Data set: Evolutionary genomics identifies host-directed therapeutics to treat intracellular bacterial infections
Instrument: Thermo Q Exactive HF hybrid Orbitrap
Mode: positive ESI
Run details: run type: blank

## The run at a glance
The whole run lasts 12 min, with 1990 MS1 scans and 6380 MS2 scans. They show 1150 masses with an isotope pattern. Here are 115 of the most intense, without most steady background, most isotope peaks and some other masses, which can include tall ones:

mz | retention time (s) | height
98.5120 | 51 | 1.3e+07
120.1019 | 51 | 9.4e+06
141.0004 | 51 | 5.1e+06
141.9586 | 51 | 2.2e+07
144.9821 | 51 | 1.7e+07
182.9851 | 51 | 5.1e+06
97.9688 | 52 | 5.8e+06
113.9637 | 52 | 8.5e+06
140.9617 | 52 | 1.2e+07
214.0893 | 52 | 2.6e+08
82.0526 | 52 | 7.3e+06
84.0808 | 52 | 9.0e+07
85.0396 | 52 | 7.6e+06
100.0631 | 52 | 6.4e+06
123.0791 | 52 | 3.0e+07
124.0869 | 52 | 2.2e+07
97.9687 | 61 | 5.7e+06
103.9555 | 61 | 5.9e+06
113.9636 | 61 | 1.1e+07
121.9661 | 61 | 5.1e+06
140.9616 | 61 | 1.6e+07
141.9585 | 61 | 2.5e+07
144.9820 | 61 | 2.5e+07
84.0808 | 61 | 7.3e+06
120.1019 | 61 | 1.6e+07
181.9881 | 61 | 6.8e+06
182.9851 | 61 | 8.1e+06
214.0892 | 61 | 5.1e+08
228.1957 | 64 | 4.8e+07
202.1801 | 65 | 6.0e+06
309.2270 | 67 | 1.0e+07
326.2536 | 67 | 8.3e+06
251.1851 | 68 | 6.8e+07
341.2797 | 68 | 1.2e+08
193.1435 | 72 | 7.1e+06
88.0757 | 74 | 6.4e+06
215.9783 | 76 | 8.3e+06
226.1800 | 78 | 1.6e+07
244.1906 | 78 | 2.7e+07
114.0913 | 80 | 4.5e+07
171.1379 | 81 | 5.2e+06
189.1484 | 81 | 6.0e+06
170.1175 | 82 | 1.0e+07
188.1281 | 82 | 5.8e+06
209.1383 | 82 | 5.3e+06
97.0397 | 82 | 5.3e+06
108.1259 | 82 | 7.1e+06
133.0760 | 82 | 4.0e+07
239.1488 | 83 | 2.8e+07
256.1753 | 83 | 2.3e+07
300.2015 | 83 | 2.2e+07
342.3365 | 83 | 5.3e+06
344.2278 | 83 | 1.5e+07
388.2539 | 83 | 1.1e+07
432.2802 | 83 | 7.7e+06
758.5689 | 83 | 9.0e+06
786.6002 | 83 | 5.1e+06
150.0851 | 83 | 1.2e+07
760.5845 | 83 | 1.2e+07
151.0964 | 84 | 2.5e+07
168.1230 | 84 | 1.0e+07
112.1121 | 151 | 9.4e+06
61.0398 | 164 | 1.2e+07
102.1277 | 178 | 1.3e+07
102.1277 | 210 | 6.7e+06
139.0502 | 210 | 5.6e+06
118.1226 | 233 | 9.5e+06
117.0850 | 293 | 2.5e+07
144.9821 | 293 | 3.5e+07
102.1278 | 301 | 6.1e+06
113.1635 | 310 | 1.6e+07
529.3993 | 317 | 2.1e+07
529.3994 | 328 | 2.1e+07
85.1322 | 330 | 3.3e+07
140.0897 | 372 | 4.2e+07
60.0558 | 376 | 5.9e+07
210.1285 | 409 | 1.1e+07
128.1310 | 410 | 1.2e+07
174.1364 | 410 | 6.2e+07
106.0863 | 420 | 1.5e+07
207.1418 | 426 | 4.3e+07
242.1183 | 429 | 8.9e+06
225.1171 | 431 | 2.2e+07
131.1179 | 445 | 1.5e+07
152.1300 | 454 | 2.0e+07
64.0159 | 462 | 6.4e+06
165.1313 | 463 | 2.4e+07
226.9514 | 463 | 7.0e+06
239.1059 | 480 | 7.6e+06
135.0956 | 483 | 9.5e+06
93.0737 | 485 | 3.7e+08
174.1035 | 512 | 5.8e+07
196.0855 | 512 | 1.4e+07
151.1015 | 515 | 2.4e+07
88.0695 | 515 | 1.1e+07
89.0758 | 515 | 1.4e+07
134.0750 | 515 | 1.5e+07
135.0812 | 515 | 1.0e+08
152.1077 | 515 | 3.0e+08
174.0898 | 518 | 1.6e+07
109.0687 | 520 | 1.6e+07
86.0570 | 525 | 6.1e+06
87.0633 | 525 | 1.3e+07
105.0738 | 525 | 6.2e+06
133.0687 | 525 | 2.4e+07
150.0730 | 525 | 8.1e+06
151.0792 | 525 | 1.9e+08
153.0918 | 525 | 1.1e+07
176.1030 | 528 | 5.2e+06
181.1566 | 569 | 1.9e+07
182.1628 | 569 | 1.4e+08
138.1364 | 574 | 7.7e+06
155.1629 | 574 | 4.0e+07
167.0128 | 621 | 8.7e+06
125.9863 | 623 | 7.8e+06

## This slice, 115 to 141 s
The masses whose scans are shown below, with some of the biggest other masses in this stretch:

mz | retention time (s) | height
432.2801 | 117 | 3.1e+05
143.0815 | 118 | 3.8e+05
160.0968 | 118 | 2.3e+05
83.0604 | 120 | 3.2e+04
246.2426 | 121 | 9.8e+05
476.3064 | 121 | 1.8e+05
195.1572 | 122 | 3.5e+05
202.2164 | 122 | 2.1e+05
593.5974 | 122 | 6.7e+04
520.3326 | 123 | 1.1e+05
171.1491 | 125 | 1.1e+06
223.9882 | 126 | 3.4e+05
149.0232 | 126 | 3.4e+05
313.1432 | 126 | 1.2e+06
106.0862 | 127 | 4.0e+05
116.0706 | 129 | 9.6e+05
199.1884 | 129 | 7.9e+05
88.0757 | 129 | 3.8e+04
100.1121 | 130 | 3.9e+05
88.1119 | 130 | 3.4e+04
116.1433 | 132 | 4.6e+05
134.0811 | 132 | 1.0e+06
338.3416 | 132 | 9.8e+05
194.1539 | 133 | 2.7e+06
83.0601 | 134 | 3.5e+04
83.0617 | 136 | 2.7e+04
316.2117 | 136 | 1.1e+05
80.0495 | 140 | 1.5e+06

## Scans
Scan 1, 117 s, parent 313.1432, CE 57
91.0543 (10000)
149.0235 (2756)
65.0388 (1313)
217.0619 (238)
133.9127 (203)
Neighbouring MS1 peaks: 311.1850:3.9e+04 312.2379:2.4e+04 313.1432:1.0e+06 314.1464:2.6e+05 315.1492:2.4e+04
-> The ion is C19H21O4+. (p = 1.00). Class: Benzene and substituted derivatives.
Peak formulas, by exact mass: 65.0388: C5H5+; 91.0543: C7H7+; 149.0235: C8H5O3+

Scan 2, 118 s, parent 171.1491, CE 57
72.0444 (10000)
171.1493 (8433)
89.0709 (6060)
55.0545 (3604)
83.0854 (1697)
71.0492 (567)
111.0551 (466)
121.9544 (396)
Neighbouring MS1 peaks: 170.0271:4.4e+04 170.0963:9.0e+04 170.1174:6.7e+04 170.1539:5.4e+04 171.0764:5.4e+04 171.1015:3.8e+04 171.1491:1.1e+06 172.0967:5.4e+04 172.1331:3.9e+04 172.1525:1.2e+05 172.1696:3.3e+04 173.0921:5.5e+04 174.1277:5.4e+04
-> Ion C9H19N2O+, likely [M+H]+ of C9H18N2O; structure open. (p = 0.89).
Ranked candidates for C9H18N2O [M+H]+: 3-Cyclohexyl-1,1-dimethylurea, CN(C)C(=O)NC1CCCCC1: 28%; other: 72%
Peak formulas, by exact mass: 55.0545: C4H7+; 71.0492: C4H7O+; 72.0444: C3H6NO+ (C6H13N lost); 83.0854: C6H11+ (C3H8N2O lost); 89.0709: C3H9N2O+ (C6H10 lost); 171.1493: C9H19N2O+ precursor

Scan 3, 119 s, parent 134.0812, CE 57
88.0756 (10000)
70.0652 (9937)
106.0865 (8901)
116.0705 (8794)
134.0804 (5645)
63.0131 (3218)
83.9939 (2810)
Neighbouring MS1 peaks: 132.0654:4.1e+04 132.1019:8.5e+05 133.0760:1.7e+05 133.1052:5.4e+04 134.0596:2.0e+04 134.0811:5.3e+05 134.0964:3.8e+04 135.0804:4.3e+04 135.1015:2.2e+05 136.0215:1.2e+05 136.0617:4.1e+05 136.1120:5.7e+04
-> N,N-Bis(2-hydroxyethyl)formamide, O=CN(CCO)CCO or a close isomer (C5H11NO3, [M+H]+). (p = 0.97). Class: Carboxylic acids and derivatives.
Ranked candidates for C5H11NO3 [M+H]+: N,N-Bis(2-hydroxyethyl)formamide, O=CN(CCO)CCO: 30%; other: 70%
Peak formulas, by exact mass: 70.0652: C4H8N+ (CH2O2 + H2O lost); 88.0756: C4H10NO+ (CH2O2 lost); 106.0865: C4H12NO2+ (CO lost); 116.0705: C5H10NO2+ (H2O lost); 134.0804: C5H12NO3+ precursor

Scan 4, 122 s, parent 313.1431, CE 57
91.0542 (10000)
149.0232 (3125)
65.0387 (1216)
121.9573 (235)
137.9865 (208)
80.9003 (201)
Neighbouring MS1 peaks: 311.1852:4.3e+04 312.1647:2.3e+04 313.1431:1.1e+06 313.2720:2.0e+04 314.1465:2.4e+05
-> The ion is C19H21O4+. (p = 1.00). Class: Benzene and substituted derivatives.
Peak formulas, by exact mass: 65.0387: C5H5+; 91.0542: C7H7+; 149.0232: C8H5O3+

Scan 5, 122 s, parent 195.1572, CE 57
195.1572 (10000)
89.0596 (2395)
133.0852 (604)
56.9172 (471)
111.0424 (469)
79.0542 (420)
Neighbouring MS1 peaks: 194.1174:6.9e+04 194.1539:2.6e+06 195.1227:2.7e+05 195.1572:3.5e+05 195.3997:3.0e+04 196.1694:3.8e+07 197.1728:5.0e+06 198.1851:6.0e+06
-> The ion is C12H20NO+. What was isolated is the M+1 isotope of that ion.

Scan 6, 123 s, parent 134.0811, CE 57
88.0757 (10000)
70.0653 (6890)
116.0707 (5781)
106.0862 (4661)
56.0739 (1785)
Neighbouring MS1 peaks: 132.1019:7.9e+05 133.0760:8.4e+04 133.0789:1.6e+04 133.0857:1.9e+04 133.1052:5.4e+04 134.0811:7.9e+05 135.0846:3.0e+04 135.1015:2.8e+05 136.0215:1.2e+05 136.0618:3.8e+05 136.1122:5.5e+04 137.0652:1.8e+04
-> N,N-Bis(2-hydroxyethyl)formamide, O=CN(CCO)CCO or a close isomer (C5H11NO3, [M+H]+). (p = 0.98). Class: Carboxylic acids and derivatives.
Ranked candidates for C5H11NO3 [M+H]+: N,N-Bis(2-hydroxyethyl)formamide, O=CN(CCO)CCO: 30%; other: 70%
Peak formulas, by exact mass: 70.0653: C4H8N+ (CH2O2 + H2O lost); 88.0757: C4H10NO+ (CH2O2 lost); 106.0862: C4H12NO2+ (CO lost); 116.0707: C5H10NO2+ (H2O lost)

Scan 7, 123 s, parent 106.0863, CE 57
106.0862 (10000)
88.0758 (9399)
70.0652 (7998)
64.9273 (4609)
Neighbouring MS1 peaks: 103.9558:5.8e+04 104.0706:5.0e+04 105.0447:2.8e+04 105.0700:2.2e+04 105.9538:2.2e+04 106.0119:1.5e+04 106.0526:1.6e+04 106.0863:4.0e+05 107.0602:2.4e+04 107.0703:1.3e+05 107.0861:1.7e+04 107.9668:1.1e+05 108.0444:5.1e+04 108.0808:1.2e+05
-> The ion is C4H12NO2+. (p = 1.00). Class: Organonitrogen compounds. Possibly formed in the source.
Peak formulas, by exact mass: 70.0652: C4H8N+ (2 H2O lost); 88.0758: C4H10NO+ (H2O lost); 106.0862: C4H12NO2+ precursor

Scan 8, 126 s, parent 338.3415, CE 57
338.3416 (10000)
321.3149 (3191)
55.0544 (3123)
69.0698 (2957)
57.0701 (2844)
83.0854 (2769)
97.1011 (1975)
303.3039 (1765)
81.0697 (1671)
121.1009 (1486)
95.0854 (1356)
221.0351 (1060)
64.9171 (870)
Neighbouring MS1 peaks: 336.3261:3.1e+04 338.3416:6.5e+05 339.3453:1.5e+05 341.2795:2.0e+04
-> The ion is C22H44NO+. (p = 1.00).
Peak formulas, by exact mass: 55.0544: C4H7+; 57.0701: C4H9+; 69.0698: C5H9+; 81.0697: C6H9+; 83.0854: C6H11+; 95.0854: C7H11+; 97.1011: C7H13+; 121.1009: C9H13+; 303.3039: C22H39+ (H2O + NH3 lost); 321.3149: C22H41O+ (NH3 lost); 338.3416: C22H44NO+ precursor

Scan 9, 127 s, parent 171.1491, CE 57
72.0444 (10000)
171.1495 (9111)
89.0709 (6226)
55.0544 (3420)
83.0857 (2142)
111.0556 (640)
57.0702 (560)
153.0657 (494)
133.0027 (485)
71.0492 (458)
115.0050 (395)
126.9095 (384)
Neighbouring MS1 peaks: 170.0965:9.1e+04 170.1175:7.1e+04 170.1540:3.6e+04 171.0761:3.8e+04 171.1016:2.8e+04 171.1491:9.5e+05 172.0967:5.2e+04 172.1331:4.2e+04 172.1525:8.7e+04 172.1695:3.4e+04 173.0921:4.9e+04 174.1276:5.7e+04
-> Ion C9H19N2O+, likely [M+H]+ of C9H18N2O; structure open. (p = 0.88).
Ranked candidates for C9H18N2O [M+H]+: 3-Cyclohexyl-1,1-dimethylurea, CN(C)C(=O)NC1CCCCC1: 27%; other: 73%
Peak formulas, by exact mass: 55.0544: C4H7+; 57.0702: C4H9+; 71.0492: C4H7O+; 72.0444: C3H6NO+ (C6H13N lost); 83.0857: C6H11+ (C3H8N2O lost); 89.0709: C3H9N2O+ (C6H10 lost); 171.1495: C9H19N2O+ precursor

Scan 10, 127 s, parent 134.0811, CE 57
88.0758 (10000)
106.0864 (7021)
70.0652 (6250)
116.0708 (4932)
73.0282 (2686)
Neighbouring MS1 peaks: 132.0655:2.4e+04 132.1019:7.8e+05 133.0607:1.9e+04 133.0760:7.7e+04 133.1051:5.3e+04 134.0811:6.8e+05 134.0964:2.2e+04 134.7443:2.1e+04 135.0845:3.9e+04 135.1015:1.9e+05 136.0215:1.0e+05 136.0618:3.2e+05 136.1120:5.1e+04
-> N,N-Bis(2-hydroxyethyl)formamide, O=CN(CCO)CCO or a close isomer (C5H11NO3, [M+H]+). (p = 0.98). Class: Carboxylic acids and derivatives.
Ranked candidates for C5H11NO3 [M+H]+: N,N-Bis(2-hydroxyethyl)formamide, O=CN(CCO)CCO: 30%; other: 70%
Peak formulas, by exact mass: 70.0652: C4H8N+ (CH2O2 + H2O lost); 73.0282: C3H5O2+ (C2H7NO lost); 88.0758: C4H10NO+ (CH2O2 lost); 106.0864: C4H12NO2+ (CO lost); 116.0708: C5H10NO2+ (H2O lost)

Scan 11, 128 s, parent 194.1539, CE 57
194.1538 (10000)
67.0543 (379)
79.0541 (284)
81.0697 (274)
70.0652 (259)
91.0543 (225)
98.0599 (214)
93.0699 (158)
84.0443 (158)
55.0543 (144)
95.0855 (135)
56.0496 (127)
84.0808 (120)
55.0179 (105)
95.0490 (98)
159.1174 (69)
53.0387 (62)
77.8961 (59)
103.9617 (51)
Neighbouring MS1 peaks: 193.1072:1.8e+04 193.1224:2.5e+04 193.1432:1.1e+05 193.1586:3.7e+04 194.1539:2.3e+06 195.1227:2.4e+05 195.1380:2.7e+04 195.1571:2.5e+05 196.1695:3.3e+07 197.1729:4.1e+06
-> Ion C12H20NO+, likely [M+H]+ of C12H19NO; structure open. (p = 0.85).
Ranked candidates for C12H19NO [M+H]+: 1-azatricyclo[7.3.1.05,13]tridecan-2-one, O=C1CCC2CCCC3CCCN1C32: 15%; 4-methyl-9-azatricyclo[7.3.0.03,5]dodecan-8-one, CC1C2CCC(=O)N3CCCC3CC12: 6%; C=CCC1CCCC(=O)N2CCCC12: 5%; other: 74%
Peak formulas, by exact mass: 53.0387: C4H5+; 55.0179: C3H3O+; 55.0543: C4H7+; 56.0496: C3H6N+; 67.0543: C5H7+; 70.0652: C4H8N+; 79.0541: C6H7+; 81.0697: C6H9+; 84.0443: C4H6NO+; 84.0808: C5H10N+; 91.0543: C7H7+; 93.0699: C7H9+; 95.0490: C6H7O+ (C6H13N lost); 95.0855: C7H11+ (C5H9NO lost); 98.0599: C5H8NO+ (C7H12 lost); 159.1174: C12H15+ (H2O + NH3 lost); 194.1538: C12H20NO+ precursor

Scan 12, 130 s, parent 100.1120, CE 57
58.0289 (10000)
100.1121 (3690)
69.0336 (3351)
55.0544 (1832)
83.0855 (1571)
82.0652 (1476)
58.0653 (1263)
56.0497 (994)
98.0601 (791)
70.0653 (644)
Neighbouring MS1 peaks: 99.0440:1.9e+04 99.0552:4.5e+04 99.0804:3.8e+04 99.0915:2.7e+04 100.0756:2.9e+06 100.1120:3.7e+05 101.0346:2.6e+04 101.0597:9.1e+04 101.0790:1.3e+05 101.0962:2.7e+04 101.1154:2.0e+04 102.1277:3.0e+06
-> Ion C6H14N+, likely [M+H]+ of C6H13N; structure open. The spectrum may be mixed.

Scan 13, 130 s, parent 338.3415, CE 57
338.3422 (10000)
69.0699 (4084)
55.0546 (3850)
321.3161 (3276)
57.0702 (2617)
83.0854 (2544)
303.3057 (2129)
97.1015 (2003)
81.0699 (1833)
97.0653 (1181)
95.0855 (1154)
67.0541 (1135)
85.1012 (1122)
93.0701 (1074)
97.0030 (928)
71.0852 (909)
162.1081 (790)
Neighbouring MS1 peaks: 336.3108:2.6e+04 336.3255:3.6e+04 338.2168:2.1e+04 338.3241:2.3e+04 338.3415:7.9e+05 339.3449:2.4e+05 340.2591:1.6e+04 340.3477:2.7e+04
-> The ion is C22H44NO+. (p = 1.00).
Peak formulas, by exact mass: 55.0546: C4H7+; 57.0702: C4H9+; 67.0541: C5H7+; 69.0699: C5H9+; 71.0852: C5H11+; 81.0699: C6H9+; 83.0854: C6H11+; 85.1012: C6H13+; 93.0701: C7H9+; 95.0855: C7H11+; 97.0653: C6H9O+; 97.1015: C7H13+; 321.3161: C22H41O+ (NH3 lost); 338.3422: C22H44NO+ precursor

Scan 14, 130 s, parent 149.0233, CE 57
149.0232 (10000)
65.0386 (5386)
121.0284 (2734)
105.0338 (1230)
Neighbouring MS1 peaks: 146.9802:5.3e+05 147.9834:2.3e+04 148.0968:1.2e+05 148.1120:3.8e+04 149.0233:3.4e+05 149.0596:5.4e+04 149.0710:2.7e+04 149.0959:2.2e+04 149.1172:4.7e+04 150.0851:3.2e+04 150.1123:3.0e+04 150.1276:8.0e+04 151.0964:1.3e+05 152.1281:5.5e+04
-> The ion is C8H5O3+. Possibly formed in the source. (p = 0.99).
Peak formulas, by exact mass: 65.0386: C5H5+ (C3O3 lost); 105.0338: C7H5O+ (CO2 lost); 121.0284: C7H5O2+ (CO lost); 149.0232: C8H5O3+ precursor

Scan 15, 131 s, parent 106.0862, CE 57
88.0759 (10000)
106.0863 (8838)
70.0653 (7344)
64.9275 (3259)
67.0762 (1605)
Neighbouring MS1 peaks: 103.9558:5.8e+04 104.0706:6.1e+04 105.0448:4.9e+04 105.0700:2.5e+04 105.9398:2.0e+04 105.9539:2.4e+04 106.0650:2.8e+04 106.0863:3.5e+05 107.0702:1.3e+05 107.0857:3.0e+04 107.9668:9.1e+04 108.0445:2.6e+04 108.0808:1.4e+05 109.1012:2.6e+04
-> The ion is C4H12NO2+. (p = 1.00). Class: Organonitrogen compounds. Possibly formed in the source.
Peak formulas, by exact mass: 70.0653: C4H8N+ (2 H2O lost); 88.0759: C4H10NO+ (H2O lost); 106.0863: C4H12NO2+ precursor

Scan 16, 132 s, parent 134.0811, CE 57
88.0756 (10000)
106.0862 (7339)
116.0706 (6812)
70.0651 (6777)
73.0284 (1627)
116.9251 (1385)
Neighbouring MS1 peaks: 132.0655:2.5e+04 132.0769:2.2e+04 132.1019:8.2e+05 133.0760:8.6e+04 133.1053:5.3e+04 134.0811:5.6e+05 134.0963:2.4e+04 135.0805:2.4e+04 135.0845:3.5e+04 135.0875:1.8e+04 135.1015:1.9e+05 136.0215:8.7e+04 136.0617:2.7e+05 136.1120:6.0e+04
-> N,N-Bis(2-hydroxyethyl)formamide, O=CN(CCO)CCO or a close isomer (C5H11NO3, [M+H]+). (p = 0.98). Class: Carboxylic acids and derivatives.
Ranked candidates for C5H11NO3 [M+H]+: N,N-Bis(2-hydroxyethyl)formamide, O=CN(CCO)CCO: 30%; other: 70%
Peak formulas, by exact mass: 70.0651: C4H8N+ (CH2O2 + H2O lost); 73.0284: C3H5O2+ (C2H7NO lost); 88.0756: C4H10NO+ (CH2O2 lost); 106.0862: C4H12NO2+ (CO lost); 116.0706: C5H10NO2+ (H2O lost)

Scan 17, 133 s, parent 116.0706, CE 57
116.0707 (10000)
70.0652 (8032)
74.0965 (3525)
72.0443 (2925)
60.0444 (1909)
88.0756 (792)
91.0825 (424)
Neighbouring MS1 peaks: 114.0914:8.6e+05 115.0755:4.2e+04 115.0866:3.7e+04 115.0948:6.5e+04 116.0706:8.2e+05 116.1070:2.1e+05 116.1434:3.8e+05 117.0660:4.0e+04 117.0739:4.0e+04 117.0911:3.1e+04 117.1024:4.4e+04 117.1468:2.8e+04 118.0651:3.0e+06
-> Likely Proline, O=C(O)C1CCCN1 or a close isomer (C5H9NO2, [M+H]+). (p = 0.76). Class: Carboxylic acids and derivatives.
Ranked candidates for C5H9NO2 [M+H]+: Proline, O=C(O)C1CCCN1: 19%; 2-(prop-1-enylamino)acetic acid, CC=CNCC(=O)O: 3%; other: 78%
Peak formulas, by exact mass: 60.0444: C2H6NO+ (C3H4O lost); 70.0652: C4H8N+ (CH2O2 lost); 72.0443: C3H6NO+ (C2H4O lost); 88.0756: C4H10NO+ (CO lost); 116.0707: C5H10NO2+ precursor

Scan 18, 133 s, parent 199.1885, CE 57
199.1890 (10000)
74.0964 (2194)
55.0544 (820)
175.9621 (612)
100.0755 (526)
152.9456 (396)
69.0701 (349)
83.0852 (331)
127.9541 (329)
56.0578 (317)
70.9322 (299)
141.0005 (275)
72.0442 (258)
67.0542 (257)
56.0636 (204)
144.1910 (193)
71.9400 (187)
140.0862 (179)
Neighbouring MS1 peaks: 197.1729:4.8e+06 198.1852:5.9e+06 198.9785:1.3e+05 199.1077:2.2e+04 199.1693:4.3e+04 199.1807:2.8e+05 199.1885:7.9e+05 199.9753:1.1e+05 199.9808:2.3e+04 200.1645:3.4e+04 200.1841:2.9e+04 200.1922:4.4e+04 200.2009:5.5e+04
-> [M+H]+ of C12H23NO; best candidate, uncertain: Azacyclotridecan-2-one, O=C1CCCCCCCCCCCN1. What was isolated is the M+1 isotope of that ion. (p = 0.59)

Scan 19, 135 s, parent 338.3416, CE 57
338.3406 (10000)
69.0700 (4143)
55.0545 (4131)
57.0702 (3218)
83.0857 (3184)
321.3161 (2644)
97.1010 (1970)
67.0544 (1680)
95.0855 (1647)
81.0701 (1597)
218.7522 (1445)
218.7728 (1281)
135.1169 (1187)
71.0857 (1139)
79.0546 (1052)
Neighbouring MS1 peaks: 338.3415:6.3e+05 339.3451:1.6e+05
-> The ion is C22H44NO+. (p = 1.00).
Peak formulas, by exact mass: 55.0545: C4H7+; 57.0702: C4H9+; 67.0544: C5H7+; 69.0700: C5H9+; 71.0857: C5H11+; 79.0546: C6H7+; 81.0701: C6H9+; 83.0857: C6H11+; 95.0855: C7H11+; 97.1010: C7H13+; 135.1169: C10H15+; 321.3161: C22H41O+ (NH3 lost); 338.3406: C22H44NO+ precursor

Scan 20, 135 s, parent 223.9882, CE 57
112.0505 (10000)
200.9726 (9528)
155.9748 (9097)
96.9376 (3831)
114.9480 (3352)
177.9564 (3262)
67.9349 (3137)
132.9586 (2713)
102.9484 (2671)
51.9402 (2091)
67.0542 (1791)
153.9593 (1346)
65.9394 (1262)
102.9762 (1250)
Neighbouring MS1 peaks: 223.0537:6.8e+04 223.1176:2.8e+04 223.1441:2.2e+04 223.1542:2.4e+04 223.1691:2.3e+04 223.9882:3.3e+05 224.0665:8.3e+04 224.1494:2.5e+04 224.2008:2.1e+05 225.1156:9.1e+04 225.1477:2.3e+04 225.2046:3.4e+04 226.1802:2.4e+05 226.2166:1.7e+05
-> Reads as inorganic or metal-containing ion. (p = 0.80)

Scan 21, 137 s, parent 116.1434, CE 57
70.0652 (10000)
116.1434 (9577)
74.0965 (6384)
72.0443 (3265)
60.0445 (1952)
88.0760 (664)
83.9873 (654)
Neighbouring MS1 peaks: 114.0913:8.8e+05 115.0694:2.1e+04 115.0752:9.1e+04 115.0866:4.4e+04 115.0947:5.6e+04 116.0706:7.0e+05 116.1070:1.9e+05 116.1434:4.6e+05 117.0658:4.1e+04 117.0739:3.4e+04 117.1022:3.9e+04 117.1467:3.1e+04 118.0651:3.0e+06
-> Ion C7H18N+, likely [M+H]+ of C7H17N; structure open. The spectrum may be mixed.

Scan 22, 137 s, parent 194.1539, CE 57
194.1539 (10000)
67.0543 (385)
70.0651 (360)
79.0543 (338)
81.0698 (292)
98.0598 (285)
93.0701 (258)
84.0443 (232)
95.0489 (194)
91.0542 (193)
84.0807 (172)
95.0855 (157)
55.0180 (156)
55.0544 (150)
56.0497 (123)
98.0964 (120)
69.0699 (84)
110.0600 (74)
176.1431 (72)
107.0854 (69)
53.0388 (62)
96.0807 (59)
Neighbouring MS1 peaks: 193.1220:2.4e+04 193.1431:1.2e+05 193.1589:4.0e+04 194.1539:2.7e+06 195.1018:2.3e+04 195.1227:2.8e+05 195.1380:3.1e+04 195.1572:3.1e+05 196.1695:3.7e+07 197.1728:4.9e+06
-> Ion C12H20NO+, likely [M+H]+ of C12H19NO; structure open. (p = 0.86).
Ranked candidates for C12H19NO [M+H]+: 1-azatricyclo[7.3.1.05,13]tridecan-2-one, O=C1CCC2CCCC3CCCN1C32: 15%; 4-methyl-9-azatricyclo[7.3.0.03,5]dodecan-8-one, CC1C2CCC(=O)N3CCCC3CC12: 6%; C=CCC1CCCC(=O)N2CCCC12: 5%; other: 74%
Peak formulas, by exact mass: 53.0388: C4H5+; 55.0180: C3H3O+; 55.0544: C4H7+; 56.0497: C3H6N+; 67.0543: C5H7+; 69.0699: C5H9+; 70.0651: C4H8N+; 79.0543: C6H7+; 81.0698: C6H9+; 84.0443: C4H6NO+; 84.0807: C5H10N+; 91.0542: C7H7+; 93.0701: C7H9+; 95.0489: C6H7O+ (C6H13N lost); 95.0855: C7H11+ (C5H9NO lost); 96.0807: C6H10N+ (C6H10O lost); 98.0598: C5H8NO+ (C7H12 lost); 98.0964: C6H12N+ (C6H8O lost); 107.0854: C8H11+ (C4H9NO lost); 110.0600: C6H8NO+ (C6H12 lost); 176.1431: C12H18N+ (H2O lost); 194.1539: C12H20NO+ precursor

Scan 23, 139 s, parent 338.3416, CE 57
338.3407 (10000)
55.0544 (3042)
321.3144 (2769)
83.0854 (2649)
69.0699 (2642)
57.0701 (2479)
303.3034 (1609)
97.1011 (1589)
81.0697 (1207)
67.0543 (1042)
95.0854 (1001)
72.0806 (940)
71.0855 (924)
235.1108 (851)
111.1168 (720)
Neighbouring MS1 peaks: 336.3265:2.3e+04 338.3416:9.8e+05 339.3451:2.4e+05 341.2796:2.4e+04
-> Tentative: FA 22:1 amide (C22H43NO, [M+H]+). (fatty acid amide).
Peak formulas, by exact mass: 55.0544: C4H7+; 57.0701: C4H9+; 67.0543: C5H7+; 69.0699: C5H9+; 71.0855: C5H11+; 81.0697: C6H9+; 83.0854: C6H11+; 95.0854: C7H11+; 97.1011: C7H13+; 111.1168: C8H15+; 321.3144: C22H41O+ (NH3 lost); 338.3407: C22H44NO+ precursor

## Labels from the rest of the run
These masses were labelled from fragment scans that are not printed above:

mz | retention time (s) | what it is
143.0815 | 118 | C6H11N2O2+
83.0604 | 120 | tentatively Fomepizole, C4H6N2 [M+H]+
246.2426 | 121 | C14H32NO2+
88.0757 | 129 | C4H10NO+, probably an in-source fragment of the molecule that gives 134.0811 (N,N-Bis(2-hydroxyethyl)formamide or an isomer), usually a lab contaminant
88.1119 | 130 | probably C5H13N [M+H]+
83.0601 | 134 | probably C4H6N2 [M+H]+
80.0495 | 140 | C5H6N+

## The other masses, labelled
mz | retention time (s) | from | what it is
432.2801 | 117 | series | probably an ethoxylated polymer, one of a series 44.026 Da apart in neutral mass
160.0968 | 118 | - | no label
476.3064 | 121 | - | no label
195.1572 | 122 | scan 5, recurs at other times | perhaps an isotope peak of C12H20NO+ (perhaps background, or a peak's tail)
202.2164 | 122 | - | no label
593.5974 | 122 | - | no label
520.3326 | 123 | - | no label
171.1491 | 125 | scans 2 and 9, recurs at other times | probably C9H18N2O [M+H]+ (perhaps background, or a peak's tail)
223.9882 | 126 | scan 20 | probably an inorganic or metal-containing ion
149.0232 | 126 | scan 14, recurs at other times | C8H5O3+ (perhaps background, or a peak's tail)
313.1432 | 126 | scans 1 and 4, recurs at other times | C19H21O4+ (perhaps background, or a peak's tail)
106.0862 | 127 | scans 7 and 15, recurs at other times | C4H12NO2+ (perhaps background, or a peak's tail)
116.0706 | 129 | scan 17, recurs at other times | likely Proline or an isomer, C5H9NO2 [M+H]+ (perhaps background, or a peak's tail)
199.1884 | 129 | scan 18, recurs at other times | perhaps an isotope peak of C12H24NO+ (perhaps background, or a peak's tail)
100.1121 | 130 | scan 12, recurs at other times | probably C6H13N [M+H]+ (the spectrum may be mixed) (perhaps background, or a peak's tail)
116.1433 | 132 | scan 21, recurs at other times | probably C7H17N [M+H]+ (the spectrum may be mixed) (perhaps background, or a peak's tail)
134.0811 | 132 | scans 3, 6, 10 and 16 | N,N-Bis(2-hydroxyethyl)formamide or an isomer, C5H11NO3 [M+H]+, usually a lab contaminant
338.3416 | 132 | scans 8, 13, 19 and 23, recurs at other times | tentatively FA 22:1 amide or an isomer, C22H43NO [M+H]+, usually a lab contaminant (perhaps background, or a peak's tail)
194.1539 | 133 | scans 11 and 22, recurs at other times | probably C12H19NO [M+H]+ (perhaps background, or a peak's tail)
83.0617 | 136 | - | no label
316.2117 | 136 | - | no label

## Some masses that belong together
- At 132 s, 2 masses probably come from one molecule, N,N-Bis(2-hydroxyethyl)formamide or an isomer (C5H11NO3), usually a lab contaminant: 134.0811 [M+H]+ and 88.0757 fragment.